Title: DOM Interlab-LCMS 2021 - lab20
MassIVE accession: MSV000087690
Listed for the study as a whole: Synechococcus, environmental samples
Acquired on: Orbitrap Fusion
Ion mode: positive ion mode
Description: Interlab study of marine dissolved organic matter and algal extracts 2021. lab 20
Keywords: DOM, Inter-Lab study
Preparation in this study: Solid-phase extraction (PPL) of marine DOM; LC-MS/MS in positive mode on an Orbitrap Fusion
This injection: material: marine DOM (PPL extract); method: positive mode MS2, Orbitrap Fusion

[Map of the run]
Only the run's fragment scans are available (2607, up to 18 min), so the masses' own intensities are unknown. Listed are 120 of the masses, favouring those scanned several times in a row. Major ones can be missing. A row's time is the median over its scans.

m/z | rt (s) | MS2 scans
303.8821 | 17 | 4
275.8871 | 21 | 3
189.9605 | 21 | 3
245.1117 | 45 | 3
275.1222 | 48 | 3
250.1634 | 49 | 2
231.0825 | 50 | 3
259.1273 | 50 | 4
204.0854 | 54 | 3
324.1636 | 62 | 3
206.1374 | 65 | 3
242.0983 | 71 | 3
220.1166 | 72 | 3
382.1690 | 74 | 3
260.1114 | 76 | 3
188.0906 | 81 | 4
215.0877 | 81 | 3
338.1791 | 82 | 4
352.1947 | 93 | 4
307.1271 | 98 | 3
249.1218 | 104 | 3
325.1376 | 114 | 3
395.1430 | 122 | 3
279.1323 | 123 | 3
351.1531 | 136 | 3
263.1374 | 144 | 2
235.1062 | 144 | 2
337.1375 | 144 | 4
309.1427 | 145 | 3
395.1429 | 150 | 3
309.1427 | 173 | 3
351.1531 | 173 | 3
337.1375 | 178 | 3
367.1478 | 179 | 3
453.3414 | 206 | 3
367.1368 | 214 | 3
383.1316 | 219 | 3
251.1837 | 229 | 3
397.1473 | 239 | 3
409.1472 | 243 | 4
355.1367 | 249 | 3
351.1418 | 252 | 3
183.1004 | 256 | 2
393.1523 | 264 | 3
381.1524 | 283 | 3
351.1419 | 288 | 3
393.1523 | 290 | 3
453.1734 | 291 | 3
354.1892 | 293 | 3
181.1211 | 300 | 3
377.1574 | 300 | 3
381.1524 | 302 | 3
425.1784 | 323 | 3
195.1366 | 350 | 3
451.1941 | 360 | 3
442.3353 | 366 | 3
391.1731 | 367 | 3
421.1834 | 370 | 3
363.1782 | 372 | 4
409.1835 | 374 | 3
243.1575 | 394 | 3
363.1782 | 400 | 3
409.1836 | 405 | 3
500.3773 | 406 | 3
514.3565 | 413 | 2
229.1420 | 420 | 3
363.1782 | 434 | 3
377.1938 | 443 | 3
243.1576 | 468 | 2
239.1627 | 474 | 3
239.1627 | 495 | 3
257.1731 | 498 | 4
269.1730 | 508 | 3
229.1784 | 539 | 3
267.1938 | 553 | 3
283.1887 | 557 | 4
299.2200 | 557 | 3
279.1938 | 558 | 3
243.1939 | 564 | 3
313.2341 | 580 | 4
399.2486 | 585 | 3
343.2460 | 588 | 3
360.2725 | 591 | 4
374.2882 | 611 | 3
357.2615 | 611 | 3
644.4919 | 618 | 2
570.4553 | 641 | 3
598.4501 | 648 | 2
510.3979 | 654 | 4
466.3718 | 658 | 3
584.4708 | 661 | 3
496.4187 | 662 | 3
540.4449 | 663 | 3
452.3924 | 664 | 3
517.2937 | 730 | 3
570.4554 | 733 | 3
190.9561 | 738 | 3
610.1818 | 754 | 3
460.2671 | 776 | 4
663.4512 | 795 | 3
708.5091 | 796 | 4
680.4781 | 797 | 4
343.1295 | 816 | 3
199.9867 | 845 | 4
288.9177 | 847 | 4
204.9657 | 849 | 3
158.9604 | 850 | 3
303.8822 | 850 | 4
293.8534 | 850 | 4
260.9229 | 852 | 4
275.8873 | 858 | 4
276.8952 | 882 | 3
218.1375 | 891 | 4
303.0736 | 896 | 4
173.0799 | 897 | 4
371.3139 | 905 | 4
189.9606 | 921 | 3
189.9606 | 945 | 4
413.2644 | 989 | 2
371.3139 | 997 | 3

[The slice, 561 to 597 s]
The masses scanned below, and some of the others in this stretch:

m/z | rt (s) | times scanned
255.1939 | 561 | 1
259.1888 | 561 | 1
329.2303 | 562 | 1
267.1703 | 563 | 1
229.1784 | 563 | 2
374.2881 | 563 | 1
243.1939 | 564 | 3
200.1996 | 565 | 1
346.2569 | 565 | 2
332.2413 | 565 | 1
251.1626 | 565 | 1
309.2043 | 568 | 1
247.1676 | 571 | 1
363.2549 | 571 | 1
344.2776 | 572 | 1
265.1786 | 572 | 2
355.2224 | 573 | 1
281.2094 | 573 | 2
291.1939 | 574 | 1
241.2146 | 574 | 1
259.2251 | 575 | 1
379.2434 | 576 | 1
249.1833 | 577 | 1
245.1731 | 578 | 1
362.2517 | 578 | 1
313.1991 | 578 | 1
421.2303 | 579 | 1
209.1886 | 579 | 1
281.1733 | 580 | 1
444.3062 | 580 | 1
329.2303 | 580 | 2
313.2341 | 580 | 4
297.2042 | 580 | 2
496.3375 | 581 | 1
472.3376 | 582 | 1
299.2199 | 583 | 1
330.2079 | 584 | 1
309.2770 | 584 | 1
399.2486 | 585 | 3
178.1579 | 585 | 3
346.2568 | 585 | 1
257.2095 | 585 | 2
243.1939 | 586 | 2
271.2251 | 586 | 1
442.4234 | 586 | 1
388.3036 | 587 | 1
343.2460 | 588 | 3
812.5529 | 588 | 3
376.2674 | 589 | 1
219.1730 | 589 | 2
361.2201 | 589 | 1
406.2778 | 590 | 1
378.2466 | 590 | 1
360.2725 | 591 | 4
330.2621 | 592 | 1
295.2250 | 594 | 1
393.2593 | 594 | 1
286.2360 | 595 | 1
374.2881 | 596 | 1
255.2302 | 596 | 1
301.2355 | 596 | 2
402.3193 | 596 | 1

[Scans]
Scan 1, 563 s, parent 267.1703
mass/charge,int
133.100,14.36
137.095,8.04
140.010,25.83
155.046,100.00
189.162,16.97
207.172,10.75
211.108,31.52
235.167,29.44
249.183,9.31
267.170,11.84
Best ion formula, uncertain: C12H28O4P+. This spectrum alone may not be enough to confirm it. Confidence 0.73.
Possible structures for C12H27O4P [M+H]+ (probability):
  Tributyl phosphate, CCCCOP(=O)(OCCCC)OCCCC 0.29
  something else 0.71
Assigned peaks:
  m/z 133.100 C10H13+
  m/z 137.095 C9H13O+
  m/z 155.046 C4H12O4P+ loss of C8H16
  m/z 211.108 C8H20O4P+ loss of C4H8
  m/z 267.170 C12H28O4P+ precursor

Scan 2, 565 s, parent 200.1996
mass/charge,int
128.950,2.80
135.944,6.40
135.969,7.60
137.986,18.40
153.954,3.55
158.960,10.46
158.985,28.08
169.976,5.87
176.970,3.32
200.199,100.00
Best ion formula, uncertain: C12H26NO+. This spectrum alone may not be enough to confirm it.

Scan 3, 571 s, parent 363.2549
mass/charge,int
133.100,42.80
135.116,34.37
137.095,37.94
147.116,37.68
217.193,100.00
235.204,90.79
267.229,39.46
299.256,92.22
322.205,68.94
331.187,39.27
Fragments with one fitting formula: 147.116 C11H15+, 137.095 C9H13O+, 135.116 C10H15+, 133.100 C10H13+.

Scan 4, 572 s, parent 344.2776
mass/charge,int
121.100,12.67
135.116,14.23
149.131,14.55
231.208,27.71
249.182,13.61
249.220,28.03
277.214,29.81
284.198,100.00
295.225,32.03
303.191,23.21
C19H38NO4+; most likely C19H34O4 as [M+NH4]+. No structure assigned. Confidence 0.85.
Assigned peaks:
  m/z 121.100 C9H13+
  m/z 135.116 C10H15+
  m/z 149.131 C11H17+
  m/z 231.208 C17H27+
  m/z 249.182 C16H25O2+
  m/z 249.220 C17H29O+
  m/z 277.214 C18H29O2+
  m/z 295.225 C18H31O3+

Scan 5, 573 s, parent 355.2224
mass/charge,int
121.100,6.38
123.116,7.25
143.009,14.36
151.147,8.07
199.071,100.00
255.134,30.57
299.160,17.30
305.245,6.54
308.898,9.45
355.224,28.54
Mass differences fit C4H8 to 299.160. Candidate ion formulas, none certain: C16H36O6P+, score 0.76; C21H32NaO3+, score 0.19. The first would be C16H35O6P as [M+H]+. If C16H36O6P+: fragment formulas: 299.160 C12H28O6P+, 255.134 C10H24O5P+, 199.071 C6H16O5P+, 151.147 C11H19+, 143.009 C2H8O5P+, 123.116 C9H15+, 121.100 C9H13+.

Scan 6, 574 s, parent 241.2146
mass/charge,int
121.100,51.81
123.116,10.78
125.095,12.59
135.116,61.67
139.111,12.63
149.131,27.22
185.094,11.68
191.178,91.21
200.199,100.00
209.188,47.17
Ion formula C15H29O2+; adduct and structure open. Confidence 1.00. Class: Fatty Acyls.
Assigned peaks:
  m/z 121.100 C9H13+
  m/z 123.116 C9H15+ loss of C6H14O2
  m/z 125.095 C8H13O+ loss of C7H16O
  m/z 139.111 C9H15O+ loss of C6H14O
  m/z 191.178 C14H23+
  m/z 209.188 C14H25O+ loss of CH4O

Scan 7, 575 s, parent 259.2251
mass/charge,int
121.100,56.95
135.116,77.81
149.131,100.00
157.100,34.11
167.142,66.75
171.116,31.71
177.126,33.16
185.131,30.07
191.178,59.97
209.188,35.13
C15H31O3+; most likely C15H30O3 as [M+H]+. No structure assigned.

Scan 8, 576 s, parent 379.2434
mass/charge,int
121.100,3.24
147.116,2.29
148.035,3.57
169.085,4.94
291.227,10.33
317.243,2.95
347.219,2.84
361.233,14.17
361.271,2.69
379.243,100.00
Best ion formula, uncertain: C20H36NaO5+. Confidence 0.85.
Assigned peaks:
  m/z 121.100 C9H13+
  m/z 147.116 C11H15+
  m/z 169.085 C9H13O3+
  m/z 291.227 C17H32NaO2+ loss of C3H4O3
  m/z 317.243 C19H34NaO2+ loss of CH2O3
  m/z 361.233 C20H34NaO4+ loss of H2O
  m/z 379.243 C20H36NaO5+ precursor

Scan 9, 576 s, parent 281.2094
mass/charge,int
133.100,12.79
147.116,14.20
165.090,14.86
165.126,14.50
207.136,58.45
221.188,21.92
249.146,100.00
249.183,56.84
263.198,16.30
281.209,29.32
Ion formula C17H29O3+; adduct and structure open. Confidence 1.00.
Assigned peaks:
  m/z 133.100 C10H13+ loss of C7H16O3
  m/z 147.116 C11H15+ loss of C6H14O3
  m/z 165.090 C10H13O2+ loss of C7H16O
  m/z 165.126 C11H17O+ loss of C6H12O2
  m/z 207.136 C13H19O2+ loss of C4H10O
  m/z 221.188 C15H25O+ loss of C2H4O2
  m/z 249.183 C16H25O2+ loss of CH4O
  m/z 263.198 C17H27O2+ loss of H2O
  m/z 281.209 C17H29O3+ precursor

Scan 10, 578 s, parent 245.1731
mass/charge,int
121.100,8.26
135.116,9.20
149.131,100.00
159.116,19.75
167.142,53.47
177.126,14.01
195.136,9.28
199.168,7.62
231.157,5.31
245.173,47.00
Ion formula C13H25O4+; adduct and structure open. Confidence 1.00.
Assigned peaks:
  m/z 121.100 C9H13+
  m/z 135.116 C10H15+
  m/z 149.131 C11H17+
  m/z 159.116 C12H15+
  m/z 167.142 C11H19O+ loss of C2H6O3
  m/z 177.126 C12H17O+
  m/z 195.136 C12H19O2+
  m/z 199.168 C12H23O2+ loss of CH2O2
  m/z 231.157 C12H23O4+ loss of CH2
  m/z 245.173 C13H25O4+ precursor

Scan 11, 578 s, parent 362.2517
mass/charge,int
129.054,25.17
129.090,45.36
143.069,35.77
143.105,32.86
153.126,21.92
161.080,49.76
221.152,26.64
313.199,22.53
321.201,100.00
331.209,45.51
C18H36NO6+; most likely C18H32O6 as [M+NH4]+. No structure assigned. This scan alone may not settle the call. Confidence 0.76.
Assigned peaks:
  m/z 129.054 C6H9O3+
  m/z 129.090 C7H13O2+
  m/z 143.069 C7H11O3+
  m/z 143.105 C8H15O2+
  m/z 153.126 C10H17O+
  m/z 161.080 C7H13O4+
  m/z 313.199 C17H29O5+
  m/z 331.209 C17H31O6+ loss of CH5N

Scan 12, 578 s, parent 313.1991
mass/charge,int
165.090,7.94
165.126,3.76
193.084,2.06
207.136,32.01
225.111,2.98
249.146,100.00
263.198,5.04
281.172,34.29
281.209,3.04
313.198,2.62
C17H29O5+; most likely C17H28O5 as [M+H]+. No structure assigned. Confidence 0.87.
Assigned peaks:
  m/z 165.090 C10H13O2+ loss of C7H16O3
  m/z 207.136 C13H19O2+ loss of C4H10O3
  m/z 249.146 C15H21O3+
  m/z 281.172 C16H25O4+ loss of CH4O
  m/z 313.198 C17H29O5+ precursor

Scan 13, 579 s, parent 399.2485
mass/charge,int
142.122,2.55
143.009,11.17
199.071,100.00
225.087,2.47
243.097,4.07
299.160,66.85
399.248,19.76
C18H39O7P, seen as [M+H]+. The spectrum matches Tri(butoxyethyl)phosphate, CCCCOCCOP(=O)(OCCOCCCC)OCCOCCCC (MSI level 2). Alternative with the same formula: CCCCOC(C)OP(=O)(OC(C)OCCCC)OC(C)OCCCC.
Assigned peaks:
  m/z 143.009 C2H8O5P+
  m/z 199.071 C6H16O5P+
  m/z 225.087 C8H18O5P+ loss of C10H22O2
  m/z 243.097 C8H20O6P+ loss of C10H20O
  m/z 299.160 C12H28O6P+ loss of C6H12O
  m/z 399.248 C18H40O7P+ precursor

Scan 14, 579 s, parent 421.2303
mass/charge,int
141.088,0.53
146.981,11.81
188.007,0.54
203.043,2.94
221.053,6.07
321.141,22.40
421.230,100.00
C18H39NaO7P+; most likely C18H39O7P as [M+Na]+. No structure assigned. Confidence 1.00.
Possible structures for C18H39O7P [M+Na]+ (probability):
  Tri(butoxyethyl)phosphate, CCCCOCCOP(=O)(OCCOCCCC)OCCOCCCC 0.17
  something else 0.83
Assigned peaks:
  m/z 146.981 C2H5NaO4P+
  m/z 203.043 C6H13NaO4P+
  m/z 221.053 C6H15NaO5P+
  m/z 321.141 C12H27NaO6P+ loss of C6H12O
  m/z 421.230 C18H39NaO7P+ precursor

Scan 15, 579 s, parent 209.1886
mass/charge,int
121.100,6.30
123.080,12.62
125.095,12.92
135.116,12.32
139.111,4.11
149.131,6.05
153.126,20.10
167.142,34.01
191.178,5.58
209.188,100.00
Ion formula C14H25O+; adduct and structure open. Confidence 1.00.
Assigned peaks:
  m/z 121.100 C9H13+ loss of C5H12O
  m/z 123.080 C8H11O+ loss of C6H14
  m/z 125.095 C8H13O+ loss of C6H12
  m/z 135.116 C10H15+ loss of C4H10O
  m/z 139.111 C9H15O+ loss of C5H10
  m/z 149.131 C11H17+ loss of C3H8O
  m/z 153.126 C10H17O+ loss of C4H8
  m/z 167.142 C11H19O+ loss of C3H6
  m/z 191.178 C14H23+ loss of H2O
  m/z 209.188 C14H25O+ precursor

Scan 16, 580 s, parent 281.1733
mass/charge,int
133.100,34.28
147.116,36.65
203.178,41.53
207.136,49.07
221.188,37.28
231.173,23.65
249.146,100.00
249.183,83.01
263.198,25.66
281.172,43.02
C16H25O4+; most likely C16H24O4 as [M+H]+. No structure assigned. Confidence 0.97.
Assigned peaks:
  m/z 133.100 C10H13+ loss of C6H12O4
  m/z 147.116 C11H15+ loss of C5H10O4
  m/z 203.178 C15H23+ loss of CH2O4
  m/z 207.136 C13H19O2+ loss of C3H6O2
  m/z 249.146 C15H21O3+ loss of CH4O
  m/z 281.172 C16H25O4+ precursor

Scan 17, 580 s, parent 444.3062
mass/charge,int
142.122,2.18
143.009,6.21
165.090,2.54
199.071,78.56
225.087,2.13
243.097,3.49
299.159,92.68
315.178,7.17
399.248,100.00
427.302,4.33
C20H47NO7P+; most likely C20H43O7P as [M+NH4]+. No structure assigned. Confidence 0.81.
Possible structures for C20H43O7P [M+NH4]+ (probability):
  CCCCCCOCCOP(=O)(OCCOCCCC)OCCOCCCC (in silico) 0.10
  something else 0.90
Assigned peaks:
  m/z 143.009 C2H8O5P+
  m/z 199.071 C6H16O5P+
  m/z 299.159 C12H28O6P+ loss of C8H19NO
  m/z 399.248 C18H40O7P+ loss of C2H7N

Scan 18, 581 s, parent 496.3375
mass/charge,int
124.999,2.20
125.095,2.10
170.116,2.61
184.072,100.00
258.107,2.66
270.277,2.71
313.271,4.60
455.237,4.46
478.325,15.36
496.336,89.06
Ion formula C24H51NO7P+; adduct and structure open. Confidence 1.00. Class: Glycerophospholipids.
Assigned peaks:
  m/z 184.072 C5H15NO4P+
  m/z 313.271 C19H37O3+ loss of C5H14NO4P
  m/z 478.325 C24H49NO6P+ loss of H2O
  m/z 496.336 C24H51NO7P+ precursor

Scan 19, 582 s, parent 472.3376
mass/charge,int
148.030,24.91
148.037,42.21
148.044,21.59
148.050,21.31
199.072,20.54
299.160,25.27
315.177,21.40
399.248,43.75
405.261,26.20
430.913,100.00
Unknown.

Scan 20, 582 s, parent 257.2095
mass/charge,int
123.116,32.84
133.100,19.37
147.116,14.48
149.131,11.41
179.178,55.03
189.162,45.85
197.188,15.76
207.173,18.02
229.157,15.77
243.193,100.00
C15H29O3+; most likely C15H28O3 as [M+H]+. No structure assigned. Confidence 0.90.
Assigned peaks:
  m/z 123.116 C9H15+ loss of C6H14O3
  m/z 133.100 C10H13+
  m/z 179.178 C13H23+ loss of C2H6O3
  m/z 189.162 C14H21+
  m/z 197.188 C13H25O+ loss of C2H4O2
  m/z 207.173 C14H23O+
  m/z 243.193 C14H27O3+ loss of CH2

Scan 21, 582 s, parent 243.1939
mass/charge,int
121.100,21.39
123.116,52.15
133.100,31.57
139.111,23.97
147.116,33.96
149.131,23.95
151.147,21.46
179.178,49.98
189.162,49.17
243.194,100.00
Ion formula C14H27O3+; adduct and structure open. Confidence 1.00.
Assigned peaks:
  m/z 121.100 C9H13+
  m/z 123.116 C9H15+ loss of C5H12O3
  m/z 133.100 C10H13+
  m/z 139.111 C9H15O+ loss of C5H12O2
  m/z 147.116 C11H15+
  m/z 149.131 C11H17+
  m/z 151.147 C11H19+ loss of C3H8O3
  m/z 179.178 C13H23+ loss of CH2O2 + H2O
  m/z 189.162 C14H21+ loss of 3 H2O
  m/z 243.194 C14H27O3+ precursor

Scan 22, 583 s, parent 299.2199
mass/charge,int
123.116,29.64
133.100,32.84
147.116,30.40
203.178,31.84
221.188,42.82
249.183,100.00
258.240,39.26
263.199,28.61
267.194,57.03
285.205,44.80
Ion formula C17H31O4+; adduct and structure open. Confidence 1.00.
Assigned peaks:
  m/z 123.116 C9H15+ loss of C8H16O4
  m/z 133.100 C10H13+
  m/z 147.116 C11H15+
  m/z 203.178 C15H23+
  m/z 221.188 C15H25O+ loss of C2H6O3
  m/z 249.183 C16H25O2+
  m/z 263.199 C17H27O2+ loss of 2 H2O
  m/z 267.194 C16H27O3+ loss of CH4O
  m/z 285.205 C16H29O4+ loss of CH2

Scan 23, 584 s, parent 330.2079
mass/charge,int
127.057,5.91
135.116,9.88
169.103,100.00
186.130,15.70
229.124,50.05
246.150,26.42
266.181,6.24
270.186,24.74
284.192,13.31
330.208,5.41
C17H32NO3S+; most likely C17H31NO3S as [M+H]+. No structure assigned. Confidence 0.91. Class: Carboxylic acids and derivatives.
Assigned peaks:
  m/z 127.057 C7H11S+
  m/z 135.116 C10H15+ loss of C7H17NO3S
  m/z 169.103 C10H17S+ loss of C7H15NO3
  m/z 186.130 C10H20NS+ loss of C7H12O3
  m/z 229.124 C12H21O2S+ loss of C5H11NO
  m/z 246.150 C12H24NO2S+ loss of C5H8O
  m/z 270.186 C15H28NOS+ loss of C2H4O2
  m/z 330.208 C17H32NO3S+ precursor

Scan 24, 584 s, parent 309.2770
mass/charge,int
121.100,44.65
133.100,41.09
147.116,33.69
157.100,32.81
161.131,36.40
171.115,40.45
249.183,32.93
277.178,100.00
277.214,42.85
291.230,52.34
C20H37O2+; most likely C20H36O2 as [M+H]+. No structure assigned.

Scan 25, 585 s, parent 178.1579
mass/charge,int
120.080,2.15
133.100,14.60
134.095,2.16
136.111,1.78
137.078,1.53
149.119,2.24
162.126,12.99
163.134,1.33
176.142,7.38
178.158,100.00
Ion formula C12H20N+; adduct and structure open. Confidence 1.00.
Assigned peaks:
  m/z 120.080 C8H10N+ loss of C4H10
  m/z 133.100 C10H13+ loss of C2H7N
  m/z 134.095 C9H12N+ loss of C3H8
  m/z 136.111 C9H14N+ loss of C3H6
  m/z 149.119 C10H15N+•
  m/z 162.126 C11H16N+ loss of CH4
  m/z 178.158 C12H20N+ precursor

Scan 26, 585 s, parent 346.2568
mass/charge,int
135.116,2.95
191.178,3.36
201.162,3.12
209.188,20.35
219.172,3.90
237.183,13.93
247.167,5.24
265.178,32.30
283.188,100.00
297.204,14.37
C18H36NO5+; most likely C18H32O5 as [M+NH4]+. No structure assigned. Confidence 0.95.
Assigned peaks:
  m/z 209.188 C14H25O+ loss of C4H11NO4
  m/z 237.183 C15H25O2+
  m/z 247.167 C16H23O2+
  m/z 265.178 C16H25O3+
  m/z 283.188 C16H27O4+
  m/z 297.204 C17H29O4+

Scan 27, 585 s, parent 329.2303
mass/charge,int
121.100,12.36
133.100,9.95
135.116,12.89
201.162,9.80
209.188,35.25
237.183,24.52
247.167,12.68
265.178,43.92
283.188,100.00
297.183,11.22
Comes out with scan 26, and together they fit one molecule, C18H32O5, as [M+NH4]+ there and [M+H]+ here. The ion is then C18H33O5+.
Assigned peaks:
  m/z 121.100 C9H13+
  m/z 133.100 C10H13+
  m/z 135.116 C10H15+ loss of C8H18O5
  m/z 201.162 C15H21+
  m/z 209.188 C14H25O+ loss of C4H8O4
  m/z 237.183 C15H25O2+ loss of C3H8O3
  m/z 247.167 C16H23O2+
  m/z 265.178 C16H25O3+
  m/z 283.188 C16H27O4+ loss of C2H6O

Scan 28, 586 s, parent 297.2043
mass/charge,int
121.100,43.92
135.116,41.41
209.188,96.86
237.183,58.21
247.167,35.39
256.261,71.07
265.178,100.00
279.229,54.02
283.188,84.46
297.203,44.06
Ion formula C17H29O4+; adduct and structure open. Confidence 0.91.
Assigned peaks:
  m/z 121.100 C9H13+ loss of C8H16O4
  m/z 135.116 C10H15+ loss of C7H14O4
  m/z 209.188 C14H25O+ loss of C3H4O3
  m/z 237.183 C15H25O2+ loss of C2H4O2
  m/z 247.167 C16H23O2+
  m/z 265.178 C16H25O3+ loss of CH4O
  m/z 283.188 C16H27O4+ loss of CH2
  m/z 297.203 C17H29O4+ precursor

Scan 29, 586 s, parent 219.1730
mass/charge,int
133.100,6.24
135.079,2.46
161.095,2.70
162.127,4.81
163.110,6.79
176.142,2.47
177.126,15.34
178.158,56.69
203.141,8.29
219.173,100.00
C15H23O+; most likely C15H22O as [M+H]+. No structure assigned.

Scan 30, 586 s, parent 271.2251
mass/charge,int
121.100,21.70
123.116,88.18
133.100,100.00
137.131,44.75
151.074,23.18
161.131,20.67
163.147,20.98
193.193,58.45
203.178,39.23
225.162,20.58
C16H31O3+; most likely C16H30O3 as [M+H]+. No structure assigned. Confidence 0.94.
Assigned peaks:
  m/z 121.100 C9H13+
  m/z 123.116 C9H15+ loss of C7H16O3
  m/z 133.100 C10H13+
  m/z 137.131 C10H17+ loss of C6H14O3
  m/z 193.193 C14H25+ loss of C2H6O3
  m/z 203.178 C15H23+

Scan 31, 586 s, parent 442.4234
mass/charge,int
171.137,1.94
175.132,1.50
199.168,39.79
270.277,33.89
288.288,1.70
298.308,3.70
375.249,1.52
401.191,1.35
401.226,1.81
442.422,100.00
Best ion formula, uncertain: C27H56NO3+. Confidence 0.59.
Assigned peaks:
  m/z 171.137 C10H19O2+
  m/z 199.168 C12H23O2+
  m/z 270.277 C17H36NO+ loss of C10H20O2
  m/z 288.288 C17H38NO2+ loss of C10H18O
  m/z 298.308 C19H40NO+ loss of C8H16O2
  m/z 442.422 C27H56NO3+ precursor

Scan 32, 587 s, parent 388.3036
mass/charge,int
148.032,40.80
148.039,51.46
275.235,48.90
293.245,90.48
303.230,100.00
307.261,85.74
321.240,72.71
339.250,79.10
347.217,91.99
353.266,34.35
Ion formula C21H42NO5+; adduct and structure open. Confidence 0.91.
Assigned peaks:
  m/z 275.235 C19H31O+
  m/z 293.245 C19H33O2+
  m/z 303.230 C20H31O2+
  m/z 307.261 C20H35O2+
  m/z 321.240 C20H33O3+
  m/z 339.250 C20H35O4+
  m/z 353.266 C21H37O4+ loss of H2O + NH3

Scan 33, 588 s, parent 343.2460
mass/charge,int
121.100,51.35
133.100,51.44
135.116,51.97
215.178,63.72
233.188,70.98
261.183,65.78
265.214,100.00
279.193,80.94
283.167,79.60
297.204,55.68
C19H35O5+; most likely C19H34O5 as [M+H]+. No structure assigned. Confidence 0.94.
Assigned peaks:
  m/z 121.100 C9H13+
  m/z 133.100 C10H13+
  m/z 135.116 C10H15+
  m/z 215.178 C16H23+
  m/z 233.188 C16H25O+
  m/z 261.183 C17H25O2+
  m/z 265.214 C17H29O2+ loss of C2H6O3
  m/z 279.193 C17H27O3+
  m/z 297.204 C17H29O4+ loss of C2H6O

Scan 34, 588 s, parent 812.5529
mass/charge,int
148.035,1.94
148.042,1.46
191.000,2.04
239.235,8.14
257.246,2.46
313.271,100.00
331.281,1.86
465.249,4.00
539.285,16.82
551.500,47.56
[M+NH4]+ of SQDG 16:0_16:0, C41H78O12S (rule-based lipid annotation).
Assigned peaks:
  m/z 239.235 C16H31O+
  m/z 313.271 C19H37O3+
  m/z 465.249 C22H41O8S+
  m/z 539.285 C25H47O10S+
  m/z 551.500 C35H67O4+

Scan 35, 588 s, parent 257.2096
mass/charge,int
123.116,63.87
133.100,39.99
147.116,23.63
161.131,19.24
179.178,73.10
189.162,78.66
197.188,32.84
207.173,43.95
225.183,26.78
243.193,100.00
C15H29O3+; most likely C15H28O3 as [M+H]+. No structure assigned. Confidence 0.90.
Assigned peaks:
  m/z 123.116 C9H15+ loss of C6H14O3
  m/z 133.100 C10H13+
  m/z 161.131 C12H17+
  m/z 179.178 C13H23+ loss of C2H6O3
  m/z 189.162 C14H21+
  m/z 197.188 C13H25O+ loss of C2H4O2
  m/z 207.173 C14H23O+
  m/z 225.183 C14H25O2+ loss of CH4O
  m/z 243.193 C14H27O3+ loss of CH2

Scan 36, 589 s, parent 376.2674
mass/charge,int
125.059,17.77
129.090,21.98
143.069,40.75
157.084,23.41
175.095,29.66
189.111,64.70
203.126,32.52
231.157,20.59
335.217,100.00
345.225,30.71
C19H38NO6+; most likely C19H34O6 as [M+NH4]+. No structure assigned. Confidence 0.82.
Assigned peaks:
  m/z 125.059 C7H9O2+
  m/z 129.090 C7H13O2+
  m/z 143.069 C7H11O3+
  m/z 157.084 C8H13O3+
  m/z 175.095 C8H15O4+
  m/z 189.111 C9H17O4+ loss of C10H21NO2
  m/z 203.126 C10H19O4+ loss of C9H19NO2
  m/z 231.157 C12H23O4+ loss of C7H15NO2
  m/z 345.225 C18H33O6+ loss of CH5N

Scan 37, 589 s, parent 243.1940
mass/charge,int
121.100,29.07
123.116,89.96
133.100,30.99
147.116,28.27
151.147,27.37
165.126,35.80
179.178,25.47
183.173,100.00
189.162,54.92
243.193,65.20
Ion formula C14H27O3+; adduct and structure open. Confidence 1.00.
Assigned peaks:
  m/z 121.100 C9H13+
  m/z 123.116 C9H15+ loss of C5H12O3
  m/z 133.100 C10H13+
  m/z 147.116 C11H15+
  m/z 151.147 C11H19+ loss of C3H8O3
  m/z 165.126 C11H17O+
  m/z 179.178 C13H23+ loss of CH2O2 + H2O
  m/z 183.173 C12H23O+ loss of C2H4O2
  m/z 189.162 C14H21+ loss of 3 H2O
  m/z 243.193 C14H27O3+ precursor

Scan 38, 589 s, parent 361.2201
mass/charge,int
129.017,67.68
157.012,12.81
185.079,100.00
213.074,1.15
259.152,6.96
Neutral formula C18H32O7 ([M+H]+); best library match Tributyl citrate, SMILES CCCCOC(=O)CC(O)(CC(=O)OCCCC)C(=O)OCCCC.
Assigned peaks:
  m/z 129.017 C5H5O4+
  m/z 157.012 C6H5O5+
  m/z 185.079 C9H13O4+ loss of C9H20O3
  m/z 259.152 C13H23O5+ loss of C5H10O2

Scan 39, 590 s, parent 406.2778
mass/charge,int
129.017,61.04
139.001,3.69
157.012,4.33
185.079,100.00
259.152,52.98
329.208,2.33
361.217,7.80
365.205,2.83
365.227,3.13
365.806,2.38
C20H40NO7+; most likely C20H36O7 as [M+NH4]+. No structure assigned. Confidence 0.98.
Possible structures for C20H36O7 [M+NH4]+ (probability):
  CCCCCCOC(=O)C(O)(CC(=O)OCCCC)CC(=O)OCCCC 0.28
  CCCCCCOC(=O)CC(O)(CC(=O)OCCCC)C(=O)OCCCC (in silico) 0.15
  tributyl 2-ethoxypropane-1,2,3-tricarboxylate, CCCCOC(=O)CC(CC(=O)OCCCC)(OCC)C(=O)OCCCC 0.04
  something else 0.53
Assigned peaks:
  m/z 129.017 C5H5O4+
  m/z 157.012 C6H5O5+
  m/z 185.079 C9H13O4+
  m/z 259.152 C13H23O5+ loss of C7H17NO2

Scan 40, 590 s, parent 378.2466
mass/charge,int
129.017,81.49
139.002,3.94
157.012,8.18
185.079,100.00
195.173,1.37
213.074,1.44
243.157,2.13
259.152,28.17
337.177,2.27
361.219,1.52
Comes out with scan 38, and together they fit one molecule, C18H32O7, as [M+H]+ there and [M+NH4]+ here. Likely Tributyl citrate, CCCCOC(=O)CC(O)(CC(=O)OCCCC)C(=O)OCCCC (C18H32O7, [M+NH4]+). Confidence 0.71.
Possible structures for C18H32O7 [M+NH4]+ (probability):
  Tributyl citrate, CCCCOC(=O)CC(O)(CC(=O)OCCCC)C(=O)OCCCC 0.71
  tris(2-methylpropyl) 2-hydroxypropane-1,2,3-tricarboxylate, CC(C)COC(=O)CC(O)(CC(=O)OCC(C)C)C(=O)OCC(C)C 0.05
  dibutyl 2-(1-butylperoxyethenyl)-2-hydroxybutanedioate, C=C(OOCCCC)C(O)(CC(=O)OCCCC)C(=O)OCCCC 0.03
  something else 0.21
Assigned peaks:
  m/z 129.017 C5H5O4+
  m/z 157.012 C6H5O5+
  m/z 185.079 C9H13O4+
  m/z 259.152 C13H23O5+ loss of C5H13NO2

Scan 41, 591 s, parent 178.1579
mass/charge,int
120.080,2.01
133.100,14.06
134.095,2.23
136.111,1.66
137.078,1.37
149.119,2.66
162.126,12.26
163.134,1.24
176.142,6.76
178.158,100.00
Ion formula C12H20N+; adduct and structure open. Confidence 1.00.
Assigned peaks:
  m/z 120.080 C8H10N+ loss of C4H10
  m/z 133.100 C10H13+ loss of C2H7N
  m/z 134.095 C9H12N+ loss of C3H8
  m/z 136.111 C9H14N+ loss of C3H6
  m/z 149.119 C10H15N+•
  m/z 162.126 C11H16N+ loss of CH4
  m/z 178.158 C12H20N+ precursor

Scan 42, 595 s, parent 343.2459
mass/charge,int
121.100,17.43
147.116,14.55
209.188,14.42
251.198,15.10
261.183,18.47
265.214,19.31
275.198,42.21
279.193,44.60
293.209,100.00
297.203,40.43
Ion formula C19H35O5+; adduct and structure open. Confidence 1.00.
Assigned peaks:
  m/z 121.100 C9H13+
  m/z 147.116 C11H15+
  m/z 209.188 C14H25O+ loss of C5H10O4
  m/z 251.198 C16H27O2+ loss of C3H8O3
  m/z 261.183 C17H25O2+
  m/z 265.214 C17H29O2+ loss of C2H6O3
  m/z 275.198 C18H27O2+
  m/z 279.193 C17H27O3+
  m/z 293.209 C18H29O3+
  m/z 297.203 C17H29O4+ loss of C2H6O

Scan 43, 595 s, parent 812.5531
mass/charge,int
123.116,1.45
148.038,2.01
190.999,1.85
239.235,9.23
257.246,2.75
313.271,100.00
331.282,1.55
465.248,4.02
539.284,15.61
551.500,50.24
SQDG 16:0_16:0, C41H78O12S, [M+NH4]+; sulfoquinovosyldiacylglycerol by its class-specific fragments.
Assigned peaks:
  m/z 239.235 C16H31O+
  m/z 313.271 C19H37O3+
  m/z 465.248 C22H41O8S+
  m/z 539.284 C25H47O10S+
  m/z 551.500 C35H67O4+

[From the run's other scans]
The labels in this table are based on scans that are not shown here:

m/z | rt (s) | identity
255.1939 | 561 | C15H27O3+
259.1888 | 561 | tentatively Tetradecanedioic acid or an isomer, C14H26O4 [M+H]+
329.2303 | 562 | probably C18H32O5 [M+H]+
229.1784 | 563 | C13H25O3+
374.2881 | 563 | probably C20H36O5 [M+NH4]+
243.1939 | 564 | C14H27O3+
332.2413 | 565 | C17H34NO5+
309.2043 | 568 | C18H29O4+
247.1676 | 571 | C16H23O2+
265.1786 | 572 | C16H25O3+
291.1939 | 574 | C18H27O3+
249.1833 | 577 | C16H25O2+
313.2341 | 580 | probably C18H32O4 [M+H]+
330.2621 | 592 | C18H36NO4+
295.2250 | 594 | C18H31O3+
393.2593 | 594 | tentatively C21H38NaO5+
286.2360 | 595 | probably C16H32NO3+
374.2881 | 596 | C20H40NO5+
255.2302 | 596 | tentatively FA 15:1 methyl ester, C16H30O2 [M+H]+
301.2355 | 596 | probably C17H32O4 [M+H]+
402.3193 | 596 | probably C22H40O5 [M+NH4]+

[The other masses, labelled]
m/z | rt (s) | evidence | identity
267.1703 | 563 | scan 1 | tentatively C12H28O4P+
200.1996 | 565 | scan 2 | tentatively C12H26NO+
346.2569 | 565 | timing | probably [M+NH4]+ of the molecule that gives 329.2303 (C18H32O5)
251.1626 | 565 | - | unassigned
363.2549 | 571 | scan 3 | unassigned
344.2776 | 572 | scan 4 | probably C19H34O4 [M+NH4]+
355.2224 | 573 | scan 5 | unassigned
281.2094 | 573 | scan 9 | C17H29O3+
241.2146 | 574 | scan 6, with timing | probably [M+H-H2O]+ of the molecule that gives 259.2251 (C15H30O3)
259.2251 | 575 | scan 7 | probably C15H30O3 [M+H]+
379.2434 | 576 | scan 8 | tentatively C20H36NaO5+
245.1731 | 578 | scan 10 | C13H25O4+
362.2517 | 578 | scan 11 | probably C18H32O6 [M+NH4]+
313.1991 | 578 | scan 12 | probably C17H28O5 [M+H]+
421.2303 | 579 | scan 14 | probably C18H39O7P [M+Na]+
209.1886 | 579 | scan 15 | C14H25O+
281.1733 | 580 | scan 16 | probably C16H24O4 [M+H]+
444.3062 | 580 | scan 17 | probably C20H43O7P [M+NH4]+
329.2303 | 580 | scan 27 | probably C18H32O5 [M+H]+
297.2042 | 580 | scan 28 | C17H29O4+
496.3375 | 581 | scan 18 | C24H51NO7P+
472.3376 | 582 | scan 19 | unassigned
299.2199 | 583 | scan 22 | C17H31O4+
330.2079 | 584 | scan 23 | probably C17H31NO3S [M+H]+
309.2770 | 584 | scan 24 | probably C20H36O2 [M+H]+
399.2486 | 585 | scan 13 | putatively Tri(butoxyethyl)phosphate or an isomer, C18H39O7P [M+H]+, usually a lab contaminant
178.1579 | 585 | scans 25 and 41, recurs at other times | C12H20N+ (perhaps background, or a peak's tail)
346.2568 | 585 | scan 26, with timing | probably [M+NH4]+ of the molecule that gives 329.2303 (C18H32O5)
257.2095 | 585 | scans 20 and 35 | probably C15H28O3 [M+H]+
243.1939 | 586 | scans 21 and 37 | C14H27O3+
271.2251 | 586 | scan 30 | probably C16H30O3 [M+H]+
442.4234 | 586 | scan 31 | tentatively C27H56NO3+
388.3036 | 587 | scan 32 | C21H42NO5+
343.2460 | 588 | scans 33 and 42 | probably C19H34O5 [M+H]+
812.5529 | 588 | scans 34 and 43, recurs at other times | SQDG 16:0_16:0, C41H78O12S [M+NH4]+ (perhaps background, or a peak's tail)
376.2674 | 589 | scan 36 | probably C19H34O6 [M+NH4]+
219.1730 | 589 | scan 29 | probably C15H22O [M+H]+
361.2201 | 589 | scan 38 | putatively Tributyl citrate, C18H32O7 [M+H]+, usually a lab contaminant
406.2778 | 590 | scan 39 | probably C20H36O7 [M+NH4]+
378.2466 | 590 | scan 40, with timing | probably [M+NH4]+ of the molecule that gives 361.2201 (putatively Tributyl citrate), usually a lab contaminant
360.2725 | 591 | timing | probably [M+NH4]+ of the molecule that gives 343.2460 (C19H34O5)

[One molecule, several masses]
- At 562 s, 2 masses probably come from one molecule, C18H32O5: 329.2303 [M+H]+ and 346.2569 [M+NH4]+.
- At 575 s, 2 masses probably come from one molecule, C15H30O3: 259.2251 [M+H]+ and 241.2146 [M+H-H2O]+.
- At 580 s, 2 masses probably come from one molecule, C18H32O5: 329.2303 [M+H]+ and 346.2568 [M+NH4]+.
- At 588 s, 2 masses probably come from one molecule, C19H34O5: 343.2460 [M+H]+ and 360.2725 [M+NH4]+.
- At 589 s, 2 masses probably come from one molecule, putatively Tributyl citrate (C18H32O7), usually a lab contaminant: 361.2201 [M+H]+ and 378.2466 [M+NH4]+.